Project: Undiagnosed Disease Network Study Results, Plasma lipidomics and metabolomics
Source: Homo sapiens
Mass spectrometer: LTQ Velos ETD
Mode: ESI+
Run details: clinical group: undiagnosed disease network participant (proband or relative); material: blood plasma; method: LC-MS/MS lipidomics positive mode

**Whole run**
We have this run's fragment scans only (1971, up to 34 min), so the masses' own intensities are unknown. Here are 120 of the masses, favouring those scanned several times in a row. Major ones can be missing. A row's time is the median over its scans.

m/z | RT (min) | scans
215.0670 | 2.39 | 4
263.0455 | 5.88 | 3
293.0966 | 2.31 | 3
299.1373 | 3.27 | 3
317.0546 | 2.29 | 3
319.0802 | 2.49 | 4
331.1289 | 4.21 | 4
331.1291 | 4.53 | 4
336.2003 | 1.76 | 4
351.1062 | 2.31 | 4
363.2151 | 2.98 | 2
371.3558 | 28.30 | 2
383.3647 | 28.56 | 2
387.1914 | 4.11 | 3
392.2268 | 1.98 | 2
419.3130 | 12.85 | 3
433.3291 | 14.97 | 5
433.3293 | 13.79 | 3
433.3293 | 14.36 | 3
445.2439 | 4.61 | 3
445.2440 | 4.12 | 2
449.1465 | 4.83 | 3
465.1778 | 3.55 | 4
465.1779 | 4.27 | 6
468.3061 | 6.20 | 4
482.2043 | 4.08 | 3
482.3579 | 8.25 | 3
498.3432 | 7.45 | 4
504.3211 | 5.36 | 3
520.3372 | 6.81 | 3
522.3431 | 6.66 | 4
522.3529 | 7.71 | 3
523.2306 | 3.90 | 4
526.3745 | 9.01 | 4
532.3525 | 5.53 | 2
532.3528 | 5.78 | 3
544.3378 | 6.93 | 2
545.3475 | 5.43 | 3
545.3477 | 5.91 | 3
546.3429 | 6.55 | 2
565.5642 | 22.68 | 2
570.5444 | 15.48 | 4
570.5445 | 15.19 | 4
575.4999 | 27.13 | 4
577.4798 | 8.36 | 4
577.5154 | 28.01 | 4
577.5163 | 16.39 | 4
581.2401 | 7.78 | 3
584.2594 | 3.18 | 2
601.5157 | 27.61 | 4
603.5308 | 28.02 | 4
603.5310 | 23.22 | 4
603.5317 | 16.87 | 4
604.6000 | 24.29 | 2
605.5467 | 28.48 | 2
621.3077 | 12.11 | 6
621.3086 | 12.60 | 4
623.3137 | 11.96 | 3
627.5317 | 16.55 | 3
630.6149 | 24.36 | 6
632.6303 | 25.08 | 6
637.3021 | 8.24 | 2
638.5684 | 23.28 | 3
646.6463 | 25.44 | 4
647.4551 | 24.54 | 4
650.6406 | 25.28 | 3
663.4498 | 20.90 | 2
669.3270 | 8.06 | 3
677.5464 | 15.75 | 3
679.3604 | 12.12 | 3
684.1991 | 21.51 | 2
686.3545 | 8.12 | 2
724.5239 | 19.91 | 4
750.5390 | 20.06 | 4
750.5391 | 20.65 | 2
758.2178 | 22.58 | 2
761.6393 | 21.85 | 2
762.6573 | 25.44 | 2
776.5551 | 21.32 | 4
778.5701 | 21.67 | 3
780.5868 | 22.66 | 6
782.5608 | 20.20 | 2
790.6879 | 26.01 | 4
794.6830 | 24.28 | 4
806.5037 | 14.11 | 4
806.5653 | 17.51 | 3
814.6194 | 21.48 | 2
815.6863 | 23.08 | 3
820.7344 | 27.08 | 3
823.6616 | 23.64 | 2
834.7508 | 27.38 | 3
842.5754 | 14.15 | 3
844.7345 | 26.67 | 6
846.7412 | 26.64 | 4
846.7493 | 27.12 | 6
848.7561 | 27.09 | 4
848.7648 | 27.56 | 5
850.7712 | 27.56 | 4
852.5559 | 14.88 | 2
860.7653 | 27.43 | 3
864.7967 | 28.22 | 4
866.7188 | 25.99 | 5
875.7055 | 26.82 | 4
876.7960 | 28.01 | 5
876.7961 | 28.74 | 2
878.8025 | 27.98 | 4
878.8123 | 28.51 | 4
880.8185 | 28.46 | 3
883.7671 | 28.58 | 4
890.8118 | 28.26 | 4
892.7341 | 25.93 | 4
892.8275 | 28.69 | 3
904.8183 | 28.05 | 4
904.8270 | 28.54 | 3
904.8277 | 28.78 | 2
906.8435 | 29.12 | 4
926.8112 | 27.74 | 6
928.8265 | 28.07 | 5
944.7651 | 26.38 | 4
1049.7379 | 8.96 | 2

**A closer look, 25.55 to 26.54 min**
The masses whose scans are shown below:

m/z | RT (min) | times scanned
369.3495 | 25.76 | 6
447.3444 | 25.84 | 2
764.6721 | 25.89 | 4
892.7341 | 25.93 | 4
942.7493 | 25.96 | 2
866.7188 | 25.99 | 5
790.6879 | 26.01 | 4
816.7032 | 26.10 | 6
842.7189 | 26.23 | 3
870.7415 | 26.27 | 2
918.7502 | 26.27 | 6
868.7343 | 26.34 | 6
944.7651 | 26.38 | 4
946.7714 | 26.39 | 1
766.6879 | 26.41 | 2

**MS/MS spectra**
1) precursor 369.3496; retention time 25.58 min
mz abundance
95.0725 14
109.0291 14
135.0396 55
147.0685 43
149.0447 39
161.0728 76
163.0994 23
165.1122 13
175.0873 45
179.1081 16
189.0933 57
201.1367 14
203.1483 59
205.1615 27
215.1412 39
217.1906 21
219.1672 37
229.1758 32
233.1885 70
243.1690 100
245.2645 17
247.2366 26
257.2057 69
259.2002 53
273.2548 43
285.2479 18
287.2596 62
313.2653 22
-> The ion is C27H45+. A better scan would help confirm this. Some main peaks are unassigned, so the spectrum may be mixed.

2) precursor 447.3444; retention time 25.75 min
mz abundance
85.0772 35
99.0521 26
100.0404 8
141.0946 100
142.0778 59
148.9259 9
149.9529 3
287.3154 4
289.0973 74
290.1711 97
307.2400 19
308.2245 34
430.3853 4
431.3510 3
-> Tentative composition C28H47O4+. A better scan would help confirm this. Some main peaks are unassigned, so the spectrum may be mixed.

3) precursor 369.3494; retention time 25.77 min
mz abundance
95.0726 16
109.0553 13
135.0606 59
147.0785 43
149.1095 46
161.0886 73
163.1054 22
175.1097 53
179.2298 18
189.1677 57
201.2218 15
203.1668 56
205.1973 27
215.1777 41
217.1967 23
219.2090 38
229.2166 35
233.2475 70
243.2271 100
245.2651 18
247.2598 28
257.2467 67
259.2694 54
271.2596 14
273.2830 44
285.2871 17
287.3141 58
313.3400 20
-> Tentative composition C27H45+. A better scan would help confirm this. Some main peaks are unassigned, so the spectrum may be mixed.

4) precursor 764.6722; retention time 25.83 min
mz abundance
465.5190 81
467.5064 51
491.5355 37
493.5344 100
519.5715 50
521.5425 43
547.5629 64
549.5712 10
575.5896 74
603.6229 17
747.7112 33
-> The ion is C47H90NO6+. A better scan would help confirm this.

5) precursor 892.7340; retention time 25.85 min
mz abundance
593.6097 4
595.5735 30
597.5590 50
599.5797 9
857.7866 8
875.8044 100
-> Tentative composition C57H98NO6+. A better scan would help confirm this. Some main peaks are unassigned, so the spectrum may be mixed.

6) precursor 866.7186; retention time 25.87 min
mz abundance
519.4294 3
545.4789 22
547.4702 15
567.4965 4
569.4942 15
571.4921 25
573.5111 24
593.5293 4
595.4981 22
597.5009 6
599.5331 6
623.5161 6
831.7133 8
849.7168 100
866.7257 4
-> Tentative composition C55H96NO6+.
Peak formulas, by exact mass:
545.4789 = C35H63NO3+•
547.4702 = C35H63O4+
571.4921 = C34H67O6+
573.5111 = C37H67NO3+•
593.5293 = C41H69O2+
849.7168 = C55H95NO5+•
866.7257 = precursor

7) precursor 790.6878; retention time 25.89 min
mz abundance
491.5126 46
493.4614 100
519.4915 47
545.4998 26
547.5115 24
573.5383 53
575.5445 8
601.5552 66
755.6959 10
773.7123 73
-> Tentative composition C49H92NO6+.

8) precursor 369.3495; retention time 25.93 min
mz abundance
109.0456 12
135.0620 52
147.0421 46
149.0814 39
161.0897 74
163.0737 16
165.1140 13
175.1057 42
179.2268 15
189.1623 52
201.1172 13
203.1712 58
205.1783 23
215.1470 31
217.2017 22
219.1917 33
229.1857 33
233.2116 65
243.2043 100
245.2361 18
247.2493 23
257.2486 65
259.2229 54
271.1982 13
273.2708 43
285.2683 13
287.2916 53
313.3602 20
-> The ion is C27H45+. A better scan would help confirm this. Some main peaks are unassigned, so the spectrum may be mixed.

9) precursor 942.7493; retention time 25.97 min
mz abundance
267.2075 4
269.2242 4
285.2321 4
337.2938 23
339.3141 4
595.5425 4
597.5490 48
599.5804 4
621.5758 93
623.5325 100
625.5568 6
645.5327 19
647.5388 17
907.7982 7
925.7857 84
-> Tentative composition C61H100NO6+.

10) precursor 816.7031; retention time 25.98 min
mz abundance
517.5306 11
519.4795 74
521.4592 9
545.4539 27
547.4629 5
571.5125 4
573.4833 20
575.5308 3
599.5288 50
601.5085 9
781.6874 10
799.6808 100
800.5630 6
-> Ion C51H94NO6+, likely [M+NH4]+ of C51H90O6; structure open.

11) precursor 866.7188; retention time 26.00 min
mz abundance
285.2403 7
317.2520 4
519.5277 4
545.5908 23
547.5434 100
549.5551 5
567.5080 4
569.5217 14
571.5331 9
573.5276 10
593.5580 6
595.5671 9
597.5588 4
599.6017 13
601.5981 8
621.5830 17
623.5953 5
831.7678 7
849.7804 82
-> Tentative composition C55H96NO6+.

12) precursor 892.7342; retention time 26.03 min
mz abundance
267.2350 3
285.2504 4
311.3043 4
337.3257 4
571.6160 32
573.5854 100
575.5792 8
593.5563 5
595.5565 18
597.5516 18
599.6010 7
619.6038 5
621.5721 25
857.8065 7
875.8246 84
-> Tentative composition C57H98NO6+.

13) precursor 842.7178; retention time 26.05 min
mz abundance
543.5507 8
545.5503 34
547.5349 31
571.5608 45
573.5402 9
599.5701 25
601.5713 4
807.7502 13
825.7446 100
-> The ion is C53H96NO6+. A better scan would help confirm this. Some main peaks are unassigned, so the spectrum may be mixed.

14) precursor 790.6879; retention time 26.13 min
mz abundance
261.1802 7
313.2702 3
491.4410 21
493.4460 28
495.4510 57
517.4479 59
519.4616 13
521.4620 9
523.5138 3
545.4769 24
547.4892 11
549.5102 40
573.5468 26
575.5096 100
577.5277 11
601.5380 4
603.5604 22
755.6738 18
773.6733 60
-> Tentative composition C49H92NO6+.
Peak formulas, by exact mass:
517.4479 = C33H59NO3+•
519.4616 = C30H63O6+
545.4769 = C32H65O6+
573.5468 = C38H71NO2+•

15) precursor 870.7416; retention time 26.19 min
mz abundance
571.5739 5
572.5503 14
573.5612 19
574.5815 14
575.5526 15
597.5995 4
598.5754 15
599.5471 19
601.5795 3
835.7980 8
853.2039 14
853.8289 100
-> Tentative composition C55H98NO6+. What was isolated is the M+2 isotope of that ion.

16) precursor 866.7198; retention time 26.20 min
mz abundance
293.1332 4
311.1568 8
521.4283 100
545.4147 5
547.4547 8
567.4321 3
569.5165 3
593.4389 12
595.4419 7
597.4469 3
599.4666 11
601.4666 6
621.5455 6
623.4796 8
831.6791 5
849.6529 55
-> Tentative composition C55H96NO6+. Some main peaks are unassigned, so the spectrum may be mixed.

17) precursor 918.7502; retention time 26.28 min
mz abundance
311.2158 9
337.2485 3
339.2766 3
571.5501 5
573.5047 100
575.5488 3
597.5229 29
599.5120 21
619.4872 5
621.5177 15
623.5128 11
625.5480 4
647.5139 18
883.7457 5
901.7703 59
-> Tentative composition C59H100NO6+.

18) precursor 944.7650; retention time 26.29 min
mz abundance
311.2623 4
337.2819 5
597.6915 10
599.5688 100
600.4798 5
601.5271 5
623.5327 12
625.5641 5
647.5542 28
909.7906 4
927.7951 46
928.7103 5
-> Tentative composition C61H102NO6+.

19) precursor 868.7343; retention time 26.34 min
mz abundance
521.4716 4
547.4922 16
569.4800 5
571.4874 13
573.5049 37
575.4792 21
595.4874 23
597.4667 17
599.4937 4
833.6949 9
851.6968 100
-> The ion is C55H98NO6+.

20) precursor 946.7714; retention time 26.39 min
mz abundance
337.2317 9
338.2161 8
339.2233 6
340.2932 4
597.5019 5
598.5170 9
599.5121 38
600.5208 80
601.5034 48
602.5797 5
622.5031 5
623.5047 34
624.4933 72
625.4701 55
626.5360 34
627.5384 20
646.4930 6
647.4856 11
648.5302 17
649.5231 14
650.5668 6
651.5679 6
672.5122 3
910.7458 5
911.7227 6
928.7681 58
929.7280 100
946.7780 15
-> Tentative composition C61H102NO6+. What was isolated is the M+2 isotope of that ion.

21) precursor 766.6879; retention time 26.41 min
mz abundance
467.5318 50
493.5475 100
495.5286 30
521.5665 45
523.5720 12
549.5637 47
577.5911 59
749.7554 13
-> Tentative composition C47H92NO6+.

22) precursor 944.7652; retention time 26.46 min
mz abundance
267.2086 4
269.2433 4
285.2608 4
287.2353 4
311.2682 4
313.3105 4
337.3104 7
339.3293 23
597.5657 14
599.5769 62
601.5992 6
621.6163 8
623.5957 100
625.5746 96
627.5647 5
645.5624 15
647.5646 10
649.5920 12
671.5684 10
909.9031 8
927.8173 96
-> The ion is C61H102NO6+. A better scan would help confirm this.

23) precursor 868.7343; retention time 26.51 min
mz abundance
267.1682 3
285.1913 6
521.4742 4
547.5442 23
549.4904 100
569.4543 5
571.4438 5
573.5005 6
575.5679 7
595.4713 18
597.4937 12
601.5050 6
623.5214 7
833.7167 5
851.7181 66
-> Tentative composition C55H98NO6+. A better scan would help confirm this.
Peak formulas, by exact mass:
547.5442 = C37H71O2+
549.4904 = C38H63NO+•
569.4543 = C37H61O4+
595.4713 = C39H63O4+
623.5214 = C38H71O6+

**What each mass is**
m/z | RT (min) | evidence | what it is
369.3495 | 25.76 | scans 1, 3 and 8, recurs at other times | probably C27H45+ (the spectrum may be mixed) (perhaps background, or a peak's tail)
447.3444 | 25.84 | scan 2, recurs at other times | tentatively C28H47O4+ (the spectrum may be mixed) (perhaps background, or a peak's tail)
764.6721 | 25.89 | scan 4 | probably C47H90NO6+
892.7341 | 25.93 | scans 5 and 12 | tentatively C57H98NO6+ (the spectrum may be mixed)
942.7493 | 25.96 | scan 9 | tentatively C61H100NO6+
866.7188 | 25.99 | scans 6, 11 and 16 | tentatively C55H96NO6+
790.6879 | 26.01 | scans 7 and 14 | tentatively C49H92NO6+
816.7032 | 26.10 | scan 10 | probably C51H90O6 [M+NH4]+
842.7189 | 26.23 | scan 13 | probably C53H96NO6+ (the spectrum may be mixed)
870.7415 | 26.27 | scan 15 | perhaps an isotope peak of C55H98NO6+
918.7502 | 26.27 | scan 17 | tentatively C59H100NO6+
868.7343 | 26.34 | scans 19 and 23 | probably C55H98NO6+
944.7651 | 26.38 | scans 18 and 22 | tentatively C61H102NO6+
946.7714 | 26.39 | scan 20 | perhaps an isotope peak of C61H102NO6+
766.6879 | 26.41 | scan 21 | tentatively C47H92NO6+